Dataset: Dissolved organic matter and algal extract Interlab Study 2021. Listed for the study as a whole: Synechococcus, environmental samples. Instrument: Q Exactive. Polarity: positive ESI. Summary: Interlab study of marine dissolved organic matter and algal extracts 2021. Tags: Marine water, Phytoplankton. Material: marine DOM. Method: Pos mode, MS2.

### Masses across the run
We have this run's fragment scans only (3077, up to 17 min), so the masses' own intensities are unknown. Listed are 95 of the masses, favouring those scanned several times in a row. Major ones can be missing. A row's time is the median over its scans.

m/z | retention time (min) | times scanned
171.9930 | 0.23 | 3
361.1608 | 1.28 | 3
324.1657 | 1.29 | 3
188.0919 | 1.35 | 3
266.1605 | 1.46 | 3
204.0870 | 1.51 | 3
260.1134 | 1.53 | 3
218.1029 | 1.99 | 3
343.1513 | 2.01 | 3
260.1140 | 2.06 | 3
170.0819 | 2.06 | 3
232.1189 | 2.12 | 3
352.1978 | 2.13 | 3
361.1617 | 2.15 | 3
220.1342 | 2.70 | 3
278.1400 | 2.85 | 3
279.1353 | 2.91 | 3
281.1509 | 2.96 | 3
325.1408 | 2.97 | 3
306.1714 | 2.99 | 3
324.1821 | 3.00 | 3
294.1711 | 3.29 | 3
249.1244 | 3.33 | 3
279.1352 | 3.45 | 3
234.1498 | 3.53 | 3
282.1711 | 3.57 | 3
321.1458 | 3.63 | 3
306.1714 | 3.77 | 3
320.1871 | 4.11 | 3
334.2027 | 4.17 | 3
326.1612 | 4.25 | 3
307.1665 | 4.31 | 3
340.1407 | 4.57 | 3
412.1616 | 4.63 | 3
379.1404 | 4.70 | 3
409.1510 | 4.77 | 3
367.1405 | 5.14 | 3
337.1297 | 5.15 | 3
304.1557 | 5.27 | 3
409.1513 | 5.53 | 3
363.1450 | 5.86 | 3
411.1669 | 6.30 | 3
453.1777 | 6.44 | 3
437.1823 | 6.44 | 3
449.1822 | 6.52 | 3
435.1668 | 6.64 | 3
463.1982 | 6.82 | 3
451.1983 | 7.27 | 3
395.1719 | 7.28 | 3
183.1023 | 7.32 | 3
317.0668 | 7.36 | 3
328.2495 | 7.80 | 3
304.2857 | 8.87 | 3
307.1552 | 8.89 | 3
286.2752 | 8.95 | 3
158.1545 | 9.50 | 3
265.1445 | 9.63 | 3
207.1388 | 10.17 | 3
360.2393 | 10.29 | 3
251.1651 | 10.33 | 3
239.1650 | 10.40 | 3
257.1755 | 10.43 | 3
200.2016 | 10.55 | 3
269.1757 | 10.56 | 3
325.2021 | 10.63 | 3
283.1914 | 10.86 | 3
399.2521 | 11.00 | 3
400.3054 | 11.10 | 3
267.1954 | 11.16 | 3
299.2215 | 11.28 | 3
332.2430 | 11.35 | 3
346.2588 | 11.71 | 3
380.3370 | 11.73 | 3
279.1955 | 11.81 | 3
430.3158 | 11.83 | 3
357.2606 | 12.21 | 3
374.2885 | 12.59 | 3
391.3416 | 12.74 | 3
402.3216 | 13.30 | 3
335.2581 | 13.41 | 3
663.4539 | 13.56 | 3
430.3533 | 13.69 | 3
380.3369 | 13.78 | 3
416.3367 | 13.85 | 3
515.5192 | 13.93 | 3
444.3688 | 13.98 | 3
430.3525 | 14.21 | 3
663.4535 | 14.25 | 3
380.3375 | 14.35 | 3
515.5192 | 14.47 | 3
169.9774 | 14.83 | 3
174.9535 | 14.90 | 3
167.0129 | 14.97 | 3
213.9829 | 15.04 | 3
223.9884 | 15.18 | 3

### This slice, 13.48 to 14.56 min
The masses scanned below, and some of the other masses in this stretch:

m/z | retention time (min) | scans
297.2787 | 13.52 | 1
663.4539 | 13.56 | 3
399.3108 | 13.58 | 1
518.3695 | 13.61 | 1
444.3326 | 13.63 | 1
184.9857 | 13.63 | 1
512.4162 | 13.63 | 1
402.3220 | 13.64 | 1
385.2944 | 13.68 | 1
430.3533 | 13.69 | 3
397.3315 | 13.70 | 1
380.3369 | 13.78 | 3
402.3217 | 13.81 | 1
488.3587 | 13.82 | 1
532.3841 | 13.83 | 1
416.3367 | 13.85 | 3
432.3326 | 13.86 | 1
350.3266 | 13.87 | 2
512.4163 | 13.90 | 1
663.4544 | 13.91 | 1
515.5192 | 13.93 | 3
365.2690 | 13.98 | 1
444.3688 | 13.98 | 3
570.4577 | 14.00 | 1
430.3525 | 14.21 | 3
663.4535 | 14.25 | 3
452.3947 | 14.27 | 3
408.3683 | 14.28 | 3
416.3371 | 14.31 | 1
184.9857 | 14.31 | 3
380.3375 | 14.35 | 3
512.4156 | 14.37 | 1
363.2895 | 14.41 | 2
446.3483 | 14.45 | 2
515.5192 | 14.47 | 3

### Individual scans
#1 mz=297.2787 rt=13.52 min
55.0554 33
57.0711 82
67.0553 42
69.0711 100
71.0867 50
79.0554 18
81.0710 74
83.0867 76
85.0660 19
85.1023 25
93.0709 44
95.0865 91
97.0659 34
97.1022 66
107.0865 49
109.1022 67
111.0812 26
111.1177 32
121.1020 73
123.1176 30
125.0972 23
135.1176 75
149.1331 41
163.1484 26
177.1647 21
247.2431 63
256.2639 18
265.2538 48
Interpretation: A weak lead: FA 18:1 methyl ester, C19H36O2, [M+H]+. Estimated probability 0.64.
Peak assignments: m/z 265.2538 C18H33O+ (loss of CH4O); m/z 247.2431 C18H31+; m/z 149.1331 C11H17+; m/z 135.1176 C10H15+; m/z 125.0972 C8H13O+; m/z 123.1176 C9H15+; m/z 111.1177 C8H15+; m/z 111.0812 C7H11O+; m/z 109.1022 C8H13+; m/z 107.0865 C8H11+; m/z 97.1022 C7H13+; m/z 97.0659 C6H9O+; m/z 95.0865 C7H11+; m/z 93.0709 C7H9+; m/z 85.1023 C6H13+; m/z 85.0660 C5H9O+; m/z 83.0867 C6H11+; m/z 81.0710 C6H9+; m/z 79.0554 C6H7+; m/z 71.0867 C5H11+; m/z 69.0711 C5H9+; m/z 67.0553 C5H7+; m/z 57.0711 C4H9+; m/z 55.0554 C4H7+

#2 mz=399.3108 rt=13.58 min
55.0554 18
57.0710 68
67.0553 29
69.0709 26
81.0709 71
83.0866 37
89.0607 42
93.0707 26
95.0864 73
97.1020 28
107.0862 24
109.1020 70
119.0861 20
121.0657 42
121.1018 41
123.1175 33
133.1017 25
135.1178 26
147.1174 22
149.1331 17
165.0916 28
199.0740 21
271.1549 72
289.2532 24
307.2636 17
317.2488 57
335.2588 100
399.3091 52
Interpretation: Ion C21H44NaO5+, likely [M+Na]+ of C21H44O5; structure open. Estimated probability 0.82. Class: Organooxygen compounds. This ion alone may not settle the call.
Peak assignments: m/z 399.3091 precursor; m/z 307.2636 C18H36NaO2+ (loss of C3H8O3); m/z 271.1549 C12H24NaO5+; m/z 149.1331 C11H17+; m/z 147.1174 C11H15+; m/z 135.1178 C10H15+; m/z 123.1175 C9H15+; m/z 121.0657 C8H9O+; m/z 119.0861 C9H11+; m/z 109.1020 C8H13+; m/z 107.0862 C8H11+; m/z 97.1020 C7H13+; m/z 95.0864 C7H11+; m/z 93.0707 C7H9+; m/z 83.0866 C6H11+; m/z 81.0709 C6H9+; m/z 69.0709 C5H9+; m/z 67.0553 C5H7+; m/z 57.0710 C4H9+; m/z 55.0554 C4H7+

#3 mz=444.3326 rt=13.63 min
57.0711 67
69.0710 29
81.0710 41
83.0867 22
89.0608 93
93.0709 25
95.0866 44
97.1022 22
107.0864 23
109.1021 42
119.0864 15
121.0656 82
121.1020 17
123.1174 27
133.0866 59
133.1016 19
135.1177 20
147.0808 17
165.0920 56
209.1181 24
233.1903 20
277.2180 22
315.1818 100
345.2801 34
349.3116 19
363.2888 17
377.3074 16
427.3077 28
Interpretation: Tentatively CC(C)(C)CC(C)(C)c1ccc(OCCOCCOCCOCCOCCO)cc1 or a related isomer (C24H42O6, [M+NH4]+). Estimated probability 0.52.
Peak assignments: m/z 427.3077 C24H43O6+ (loss of NH3); m/z 349.3116 C23H41O2+ (loss of CH5NO4); m/z 345.2801 C23H37O2+; m/z 315.1818 C16H27O6+; m/z 209.1181 C12H17O3+; m/z 165.0920 C10H13O2+; m/z 147.0808 C10H11O+; m/z 135.1177 C10H15+; m/z 123.1174 C9H15+; m/z 121.0656 C8H9O+; m/z 119.0864 C9H11+; m/z 109.1021 C8H13+; m/z 107.0864 C8H11+; m/z 97.1022 C7H13+; m/z 95.0866 C7H11+; m/z 93.0709 C7H9+; m/z 83.0867 C6H11+; m/z 81.0710 C6H9+; m/z 69.0710 C5H9+; m/z 57.0711 C4H9+
Structure candidates for C24H42O6 [M+NH4]+, most likely first: 0.34 CC(C)(C)CC(C)(C)c1ccc(OCCOCCOCCOCCOCCO)cc1; 0.66 none of these

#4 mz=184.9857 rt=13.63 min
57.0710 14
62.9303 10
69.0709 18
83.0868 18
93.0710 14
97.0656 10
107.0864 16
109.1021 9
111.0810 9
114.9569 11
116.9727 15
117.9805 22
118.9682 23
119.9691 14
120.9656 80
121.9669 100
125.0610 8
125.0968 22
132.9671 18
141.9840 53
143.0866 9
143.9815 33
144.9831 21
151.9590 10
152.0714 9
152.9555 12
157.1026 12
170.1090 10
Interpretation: Likely inorganic or metal-containing ion. Estimated probability 0.80.

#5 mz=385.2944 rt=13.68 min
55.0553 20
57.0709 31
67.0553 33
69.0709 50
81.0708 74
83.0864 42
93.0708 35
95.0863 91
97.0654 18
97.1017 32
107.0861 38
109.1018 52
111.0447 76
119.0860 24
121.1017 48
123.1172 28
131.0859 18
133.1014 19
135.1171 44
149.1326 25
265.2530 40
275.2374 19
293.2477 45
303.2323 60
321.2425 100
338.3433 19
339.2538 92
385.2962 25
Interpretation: Ion formula C22H41O5+; adduct and structure open. Estimated probability 0.99.
Peak assignments: m/z 385.2962 precursor; m/z 135.1171 C10H15+; m/z 131.0859 C10H11+; m/z 123.1172 C9H15+; m/z 119.0860 C9H11+; m/z 111.0447 C6H7O2+; m/z 109.1018 C8H13+; m/z 107.0861 C8H11+; m/z 97.1017 C7H13+; m/z 97.0654 C6H9O+; m/z 95.0863 C7H11+; m/z 93.0708 C7H9+; m/z 83.0864 C6H11+; m/z 81.0708 C6H9+; m/z 69.0709 C5H9+; m/z 67.0553 C5H7+; m/z 57.0709 C4H9+; m/z 55.0553 C4H7+

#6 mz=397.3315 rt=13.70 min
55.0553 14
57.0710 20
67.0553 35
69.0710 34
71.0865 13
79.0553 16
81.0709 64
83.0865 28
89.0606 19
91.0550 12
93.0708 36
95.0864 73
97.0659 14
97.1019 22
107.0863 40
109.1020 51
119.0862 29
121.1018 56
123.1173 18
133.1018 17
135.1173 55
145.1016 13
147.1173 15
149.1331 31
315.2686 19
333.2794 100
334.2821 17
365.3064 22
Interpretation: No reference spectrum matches. Formula: undetermined. Losses from the precursor: CH4O to 365.3064. Small ions: 149.1331 C11H17+, 147.1173 C11H15+, 135.1173 C10H15+, 123.1173 C9H15+, 119.0862 C9H11+, 109.1020 C8H13+, 107.0863 C8H11+, 97.1019 C7H13+, 97.0659 C6H9O+, 95.0864 C7H11+, 93.0708 C7H9+, 91.0550 C7H7+, 89.0606 C4H9O2+, 83.0865 C6H11+, 81.0709 C6H9+, 79.0553 C6H7+, 71.0865 C5H11+, 69.0710 C5H9+, 67.0553 C5H7+, 57.0710 C4H9+, 55.0553 C4H7+.

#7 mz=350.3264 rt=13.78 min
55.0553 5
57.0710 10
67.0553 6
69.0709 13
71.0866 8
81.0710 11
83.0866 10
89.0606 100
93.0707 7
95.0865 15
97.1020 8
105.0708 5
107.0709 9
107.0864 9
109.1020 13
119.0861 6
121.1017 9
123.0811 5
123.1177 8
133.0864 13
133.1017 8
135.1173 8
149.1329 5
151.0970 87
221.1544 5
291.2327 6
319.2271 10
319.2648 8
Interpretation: Tentatively 2-[2-(2-tridecoxyethoxy)ethoxy]ethanol, CCCCCCCCCCCCCOCCOCCOCCO or a related isomer (C19H40O4, [M+NH4]+). Estimated probability 0.51.
Peak assignments: m/z 151.0970 C6H15O4+; m/z 149.1329 C11H17+; m/z 135.1173 C10H15+; m/z 123.1177 C9H15+; m/z 119.0861 C9H11+; m/z 109.1020 C8H13+; m/z 107.0864 C8H11+; m/z 107.0709 C4H11O3+; m/z 105.0708 C8H9+; m/z 97.1020 C7H13+; m/z 95.0865 C7H11+; m/z 93.0707 C7H9+; m/z 83.0866 C6H11+; m/z 81.0710 C6H9+; m/z 71.0866 C5H11+; m/z 69.0709 C5H9+; m/z 67.0553 C5H7+; m/z 57.0710 C4H9+; m/z 55.0553 C4H7+
Structure candidates for C19H40O4 [M+NH4]+, most likely first: 0.20 2-[2-(2-tridecoxyethoxy)ethoxy]ethanol, CCCCCCCCCCCCCOCCOCCOCCO; 0.05 2-[2-(2-tridecan-2-yloxyethoxy)ethoxy]ethanol, CCCCCCCCCCCC(C)OCCOCCOCCO; 0.04 2-[2-[2-(11-methyldodecoxy)ethoxy]ethoxy]ethanol, CC(C)CCCCCCCCCCOCCOCCOCCO; 0.71 none of these

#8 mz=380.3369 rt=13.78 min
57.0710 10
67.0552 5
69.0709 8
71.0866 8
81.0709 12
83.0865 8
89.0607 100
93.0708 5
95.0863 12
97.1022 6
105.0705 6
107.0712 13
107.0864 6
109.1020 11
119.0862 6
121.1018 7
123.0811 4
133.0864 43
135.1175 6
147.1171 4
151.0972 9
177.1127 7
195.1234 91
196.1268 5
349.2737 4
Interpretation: Likely 3,6,9,12-Tetraoxatetracosan-1-ol, CCCCCCCCCCCCOCCOCCOCCOCCO or a close isomer (C20H42O5, [M+NH4]+). Estimated probability 0.80.
Peak assignments: m/z 195.1234 C8H19O5+; m/z 151.0972 C6H15O4+; m/z 147.1171 C11H15+; m/z 135.1175 C10H15+; m/z 119.0862 C9H11+; m/z 109.1020 C8H13+; m/z 107.0864 C8H11+; m/z 107.0712 C4H11O3+; m/z 105.0705 C8H9+; m/z 97.1022 C7H13+; m/z 95.0863 C7H11+; m/z 93.0708 C7H9+; m/z 83.0865 C6H11+; m/z 81.0709 C6H9+; m/z 71.0866 C5H11+; m/z 69.0709 C5H9+; m/z 67.0552 C5H7+; m/z 57.0710 C4H9+
Structure candidates for C20H42O5 [M+NH4]+, most likely first: 0.33 3,6,9,12-Tetraoxatetracosan-1-ol, CCCCCCCCCCCCOCCOCCOCCOCCO; 0.09 2-[2-[2-(2-dodecan-2-yloxyethoxy)ethoxy]ethoxy]ethanol, CCCCCCCCCCC(C)OCCOCCOCCOCCO; 0.06 2-[2-[2-(2-dodecan-3-yloxyethoxy)ethoxy]ethoxy]ethanol, CCCCCCCCCC(CC)OCCOCCOCCOCCO; 0.52 none of these

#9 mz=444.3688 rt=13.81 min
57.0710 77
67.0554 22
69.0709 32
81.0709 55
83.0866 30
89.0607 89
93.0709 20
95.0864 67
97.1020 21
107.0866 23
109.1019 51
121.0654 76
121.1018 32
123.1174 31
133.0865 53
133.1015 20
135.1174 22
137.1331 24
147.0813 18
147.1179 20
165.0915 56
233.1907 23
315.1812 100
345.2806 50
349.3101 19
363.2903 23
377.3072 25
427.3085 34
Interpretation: Ion C25H50NO5+, likely [M+NH4]+ of C25H46O5; structure open. Estimated probability 0.86.
Peak assignments: m/z 377.3072 C24H41O3+; m/z 345.2806 C23H37O2+; m/z 233.1907 C16H25O+; m/z 165.0915 C10H13O2+; m/z 147.1179 C11H15+; m/z 147.0813 C10H11O+; m/z 137.1331 C10H17+; m/z 135.1174 C10H15+; m/z 123.1174 C9H15+; m/z 121.0654 C8H9O+; m/z 109.1019 C8H13+; m/z 107.0866 C8H11+; m/z 97.1020 C7H13+; m/z 95.0864 C7H11+; m/z 93.0709 C7H9+; m/z 83.0866 C6H11+; m/z 81.0709 C6H9+; m/z 69.0709 C5H9+; m/z 67.0554 C5H7+; m/z 57.0710 C4H9+

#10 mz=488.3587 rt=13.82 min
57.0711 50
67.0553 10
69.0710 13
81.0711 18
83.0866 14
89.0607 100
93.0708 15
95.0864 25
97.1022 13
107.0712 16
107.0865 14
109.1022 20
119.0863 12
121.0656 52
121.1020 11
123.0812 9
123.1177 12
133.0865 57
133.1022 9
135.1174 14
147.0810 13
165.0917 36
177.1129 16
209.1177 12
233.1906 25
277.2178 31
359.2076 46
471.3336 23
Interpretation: Tentatively CC(C)(C)CC(C)(C)c1ccc(OCCOCCOCCOCCOCCOCCO)cc1 or a related isomer (C26H46O7, [M+NH4]+). Estimated probability 0.52.
Peak assignments: m/z 471.3336 C26H47O7+ (loss of NH3); m/z 359.2076 C18H31O7+; m/z 165.0917 C10H13O2+; m/z 147.0810 C10H11O+; m/z 135.1174 C10H15+; m/z 123.1177 C9H15+; m/z 121.0656 C8H9O+; m/z 119.0863 C9H11+; m/z 109.1022 C8H13+; m/z 107.0865 C8H11+; m/z 107.0712 C4H11O3+; m/z 97.1022 C7H13+; m/z 95.0864 C7H11+; m/z 93.0708 C7H9+; m/z 83.0866 C6H11+; m/z 81.0711 C6H9+; m/z 69.0710 C5H9+; m/z 67.0553 C5H7+; m/z 57.0711 C4H9+
Structure candidates for C26H46O7 [M+NH4]+, most likely first: 0.41 CC(C)(C)CC(C)(C)c1ccc(OCCOCCOCCOCCOCCOCCO)cc1; 0.59 none of these

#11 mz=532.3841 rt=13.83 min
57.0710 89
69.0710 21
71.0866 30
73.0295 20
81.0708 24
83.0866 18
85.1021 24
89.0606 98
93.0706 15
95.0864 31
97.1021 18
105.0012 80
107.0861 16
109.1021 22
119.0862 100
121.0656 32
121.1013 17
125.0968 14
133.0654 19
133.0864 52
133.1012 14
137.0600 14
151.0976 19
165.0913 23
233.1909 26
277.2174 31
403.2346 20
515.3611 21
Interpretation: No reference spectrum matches. Ranked ion formulas (unconfirmed): C28H54NO8+ 0.16. Losses from the precursor: NH3 to 515.3611. Small ions: 119.0862 C9H11+, 109.1021 C8H13+, 107.0861 C8H11+, 97.1021 C7H13+, 95.0864 C7H11+, 93.0706 C7H9+, 89.0606 C4H9O2+, 85.1021 C6H13+, 83.0866 C6H11+, 81.0708 C6H9+, 73.0295 C3H5O2+, 71.0866 C5H11+, 69.0710 C5H9+, 57.0710 C4H9+.

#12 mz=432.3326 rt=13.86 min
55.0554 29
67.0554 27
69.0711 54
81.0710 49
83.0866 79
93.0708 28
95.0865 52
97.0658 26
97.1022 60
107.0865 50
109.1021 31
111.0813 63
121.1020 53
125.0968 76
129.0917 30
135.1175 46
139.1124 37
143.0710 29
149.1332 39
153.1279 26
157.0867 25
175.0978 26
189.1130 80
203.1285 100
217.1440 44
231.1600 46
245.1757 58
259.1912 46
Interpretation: Ion C23H46NO6+, likely [M+NH4]+ of C23H42O6; structure open. Estimated probability 0.87.
Peak assignments: m/z 259.1912 C14H27O4+; m/z 245.1757 C13H25O4+; m/z 231.1600 C12H23O4+; m/z 203.1285 C10H19O4+; m/z 189.1130 C9H17O4+; m/z 175.0978 C8H15O4+; m/z 157.0867 C8H13O3+; m/z 153.1279 C10H17O+; m/z 149.1332 C11H17+; m/z 143.0710 C7H11O3+; m/z 139.1124 C9H15O+; m/z 135.1175 C10H15+; m/z 129.0917 C7H13O2+; m/z 125.0968 C8H13O+; m/z 111.0813 C7H11O+; m/z 109.1021 C8H13+; m/z 107.0865 C8H11+; m/z 97.1022 C7H13+; m/z 97.0658 C6H9O+; m/z 95.0865 C7H11+; m/z 93.0708 C7H9+; m/z 83.0866 C6H11+; m/z 81.0710 C6H9+; m/z 69.0711 C5H9+; m/z 67.0554 C5H7+; m/z 55.0554 C4H7+

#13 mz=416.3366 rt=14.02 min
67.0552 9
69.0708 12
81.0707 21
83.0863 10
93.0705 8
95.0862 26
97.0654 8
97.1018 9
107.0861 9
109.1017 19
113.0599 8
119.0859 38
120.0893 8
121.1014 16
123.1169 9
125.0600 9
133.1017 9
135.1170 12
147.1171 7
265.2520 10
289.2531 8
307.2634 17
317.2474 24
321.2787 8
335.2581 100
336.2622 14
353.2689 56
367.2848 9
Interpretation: Ion C23H46NO5+, likely [M+NH4]+ of C23H42O5; structure open.

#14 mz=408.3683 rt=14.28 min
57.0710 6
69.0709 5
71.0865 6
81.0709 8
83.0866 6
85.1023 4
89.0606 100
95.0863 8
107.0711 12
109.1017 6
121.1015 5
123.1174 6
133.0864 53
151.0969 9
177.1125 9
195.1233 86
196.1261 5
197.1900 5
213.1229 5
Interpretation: Tentatively 2-[2-[2-(2-tetradecoxyethoxy)ethoxy]ethoxy]ethanol, CCCCCCCCCCCCCCOCCOCCOCCOCCO or a related isomer (C22H46O5, [M+NH4]+). Estimated probability 0.65. Class: Organooxygen compounds.
Peak assignments: m/z 195.1233 C8H19O5+; m/z 151.0969 C6H15O4+; m/z 123.1174 C9H15+; m/z 109.1017 C8H13+; m/z 107.0711 C4H11O3+; m/z 95.0863 C7H11+; m/z 85.1023 C6H13+; m/z 83.0866 C6H11+; m/z 81.0709 C6H9+; m/z 71.0865 C5H11+; m/z 69.0709 C5H9+; m/z 57.0710 C4H9+

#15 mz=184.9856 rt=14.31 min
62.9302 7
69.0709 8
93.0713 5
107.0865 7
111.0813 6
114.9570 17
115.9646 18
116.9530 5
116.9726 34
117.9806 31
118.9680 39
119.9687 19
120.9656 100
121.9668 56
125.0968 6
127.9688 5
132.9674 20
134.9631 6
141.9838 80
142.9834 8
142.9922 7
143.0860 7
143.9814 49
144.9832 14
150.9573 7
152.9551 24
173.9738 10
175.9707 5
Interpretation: Likely inorganic or metal-containing ion. Estimated probability 0.80.

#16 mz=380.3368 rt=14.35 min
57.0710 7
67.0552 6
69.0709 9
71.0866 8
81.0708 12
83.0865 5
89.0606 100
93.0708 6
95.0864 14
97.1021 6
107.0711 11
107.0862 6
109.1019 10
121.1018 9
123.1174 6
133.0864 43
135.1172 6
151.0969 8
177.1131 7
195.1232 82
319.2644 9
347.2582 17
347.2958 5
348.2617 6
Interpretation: Likely 3,6,9,12-Tetraoxatetracosan-1-ol, CCCCCCCCCCCCOCCOCCOCCOCCO or a close isomer (C20H42O5, [M+NH4]+). Estimated probability 0.79. Class: Organooxygen compounds.
Peak assignments: m/z 195.1232 C8H19O5+; m/z 151.0969 C6H15O4+; m/z 135.1172 C10H15+; m/z 123.1174 C9H15+; m/z 109.1019 C8H13+; m/z 107.0862 C8H11+; m/z 107.0711 C4H11O3+; m/z 97.1021 C7H13+; m/z 95.0864 C7H11+; m/z 93.0708 C7H9+; m/z 83.0865 C6H11+; m/z 81.0708 C6H9+; m/z 71.0866 C5H11+; m/z 69.0709 C5H9+; m/z 67.0552 C5H7+; m/z 57.0710 C4H9+
Structure candidates for C20H42O5 [M+NH4]+, most likely first: 0.32 3,6,9,12-Tetraoxatetracosan-1-ol, CCCCCCCCCCCCOCCOCCOCCOCCO; 0.09 2-[2-[2-(2-dodecan-2-yloxyethoxy)ethoxy]ethoxy]ethanol, CCCCCCCCCCC(C)OCCOCCOCCOCCO; 0.06 2-[2-[2-(2-dodecan-3-yloxyethoxy)ethoxy]ethoxy]ethanol, CCCCCCCCCC(CC)OCCOCCOCCOCCO; 0.53 none of these

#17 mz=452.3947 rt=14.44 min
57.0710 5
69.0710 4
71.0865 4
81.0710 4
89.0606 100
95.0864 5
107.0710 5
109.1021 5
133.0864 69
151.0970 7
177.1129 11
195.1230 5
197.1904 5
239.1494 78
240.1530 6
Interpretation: Likely CCCCCCCCCCCCCCOCCOCCOCCOCCOCCO or a close isomer (C24H50O6, [M+NH4]+). Estimated probability 0.73. Class: Organooxygen compounds.
Peak assignments: m/z 151.0970 C6H15O4+; m/z 109.1021 C8H13+; m/z 107.0710 C4H11O3+; m/z 95.0864 C7H11+; m/z 81.0710 C6H9+; m/z 71.0865 C5H11+; m/z 69.0710 C5H9+; m/z 57.0710 C4H9+

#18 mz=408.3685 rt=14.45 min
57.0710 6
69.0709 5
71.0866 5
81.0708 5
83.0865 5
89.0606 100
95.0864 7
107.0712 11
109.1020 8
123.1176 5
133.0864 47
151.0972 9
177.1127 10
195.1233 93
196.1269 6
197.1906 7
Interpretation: Tentatively 2-[2-[2-(2-tetradecoxyethoxy)ethoxy]ethoxy]ethanol, CCCCCCCCCCCCCCOCCOCCOCCOCCO or a related isomer (C22H46O5, [M+NH4]+). Estimated probability 0.61.
Peak assignments: m/z 197.1906 C13H25O+; m/z 195.1233 C8H19O5+; m/z 151.0972 C6H15O4+; m/z 123.1176 C9H15+; m/z 109.1020 C8H13+; m/z 107.0712 C4H11O3+; m/z 95.0864 C7H11+; m/z 83.0865 C6H11+; m/z 81.0708 C6H9+; m/z 71.0866 C5H11+; m/z 69.0709 C5H9+; m/z 57.0710 C4H9+

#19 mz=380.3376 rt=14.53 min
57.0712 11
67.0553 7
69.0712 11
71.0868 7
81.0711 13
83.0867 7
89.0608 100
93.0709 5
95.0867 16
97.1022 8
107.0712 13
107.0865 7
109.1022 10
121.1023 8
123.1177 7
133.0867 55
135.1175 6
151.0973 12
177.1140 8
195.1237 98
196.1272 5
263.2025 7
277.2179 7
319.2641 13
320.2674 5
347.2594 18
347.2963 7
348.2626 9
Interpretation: Likely 3,6,9,12-Tetraoxatetracosan-1-ol, CCCCCCCCCCCCOCCOCCOCCOCCO or a close isomer (C20H42O5, [M+NH4]+). Estimated probability 0.81. Class: Organooxygen compounds.
Peak assignments: m/z 195.1237 C8H19O5+; m/z 151.0973 C6H15O4+; m/z 135.1175 C10H15+; m/z 123.1177 C9H15+; m/z 109.1022 C8H13+; m/z 107.0865 C8H11+; m/z 107.0712 C4H11O3+; m/z 97.1022 C7H13+; m/z 95.0867 C7H11+; m/z 93.0709 C7H9+; m/z 83.0867 C6H11+; m/z 81.0711 C6H9+; m/z 71.0868 C5H11+; m/z 69.0712 C5H9+; m/z 67.0553 C5H7+; m/z 57.0712 C4H9+
Structure candidates for C20H42O5 [M+NH4]+, most likely first: 0.27 3,6,9,12-Tetraoxatetracosan-1-ol, CCCCCCCCCCCCOCCOCCOCCOCCO; 0.73 none of these

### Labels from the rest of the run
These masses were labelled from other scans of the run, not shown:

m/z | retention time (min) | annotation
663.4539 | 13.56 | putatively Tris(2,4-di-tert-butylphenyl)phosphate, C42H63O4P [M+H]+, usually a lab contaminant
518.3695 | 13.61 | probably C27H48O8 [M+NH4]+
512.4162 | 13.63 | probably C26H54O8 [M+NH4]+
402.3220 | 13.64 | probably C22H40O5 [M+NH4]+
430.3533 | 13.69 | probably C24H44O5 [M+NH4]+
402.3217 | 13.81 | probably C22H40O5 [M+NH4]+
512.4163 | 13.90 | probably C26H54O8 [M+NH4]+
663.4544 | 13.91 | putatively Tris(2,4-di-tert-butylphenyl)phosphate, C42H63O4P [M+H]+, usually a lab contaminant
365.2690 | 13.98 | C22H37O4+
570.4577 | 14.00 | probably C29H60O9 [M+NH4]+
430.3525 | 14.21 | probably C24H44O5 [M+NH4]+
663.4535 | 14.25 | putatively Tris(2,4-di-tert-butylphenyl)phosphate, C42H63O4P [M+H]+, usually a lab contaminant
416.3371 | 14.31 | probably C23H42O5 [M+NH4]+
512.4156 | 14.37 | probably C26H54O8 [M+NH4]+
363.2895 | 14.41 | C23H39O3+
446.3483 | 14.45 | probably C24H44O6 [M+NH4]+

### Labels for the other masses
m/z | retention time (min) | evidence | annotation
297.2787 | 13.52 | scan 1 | tentatively FA 18:1 methyl ester, C19H36O2 [M+H]+
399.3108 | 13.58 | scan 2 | probably C21H44O5 [M+Na]+
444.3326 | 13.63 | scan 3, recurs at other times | tentatively CC(C)(C)CC(C)(C)c1ccc(OCCOCCOCCOCCOCCO)cc1 or an isomer, C24H42O6 [M+NH4]+, usually a lab contaminant (perhaps background, or a peak's tail)
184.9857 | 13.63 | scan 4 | probably an inorganic or metal-containing ion
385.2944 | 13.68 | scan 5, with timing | probably [M+H]+ of the molecule that gives 402.3220 (C22H40O5)
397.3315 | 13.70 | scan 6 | no label
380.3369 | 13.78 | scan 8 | likely 3,6,9,12-Tetraoxatetracosan-1-ol or an isomer, C20H42O5 [M+NH4]+, usually a lab contaminant
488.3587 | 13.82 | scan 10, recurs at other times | tentatively CC(C)(C)CC(C)(C)c1ccc(OCCOCCOCCOCCOCCOCCO)cc1 or an isomer, C26H46O7 [M+NH4]+, usually a lab contaminant (perhaps background, or a peak's tail)
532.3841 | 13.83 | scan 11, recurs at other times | no label (perhaps background, or a peak's tail)
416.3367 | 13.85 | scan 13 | probably C23H42O5 [M+NH4]+
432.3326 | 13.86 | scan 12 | probably C23H42O6 [M+NH4]+
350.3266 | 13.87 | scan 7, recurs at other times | tentatively 2-[2-(2-tridecoxyethoxy)ethoxy]ethanol or an isomer, C19H40O4 [M+NH4]+, usually a lab contaminant (perhaps background, or a peak's tail)
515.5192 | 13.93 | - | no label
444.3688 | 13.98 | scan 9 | probably C25H46O5 [M+NH4]+
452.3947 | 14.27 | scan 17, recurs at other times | likely CCCCCCCCCCCCCCOCCOCCOCCOCCOCCO or an isomer, C24H50O6 [M+NH4]+, usually a lab contaminant (perhaps background, or a peak's tail)
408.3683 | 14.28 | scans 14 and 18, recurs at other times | tentatively 2-[2-[2-(2-tetradecoxyethoxy)ethoxy]ethoxy]ethanol or an isomer, C22H46O5 [M+NH4]+, usually a lab contaminant (perhaps background, or a peak's tail)
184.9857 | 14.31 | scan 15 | probably an inorganic or metal-containing ion
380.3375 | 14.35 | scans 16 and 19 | likely 3,6,9,12-Tetraoxatetracosan-1-ol or an isomer, C20H42O5 [M+NH4]+, usually a lab contaminant
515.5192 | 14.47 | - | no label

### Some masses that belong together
- At 13.64 min, 2 masses probably come from one molecule, C22H40O5: 402.3220 [M+NH4]+ and 385.2944 [M+H]+.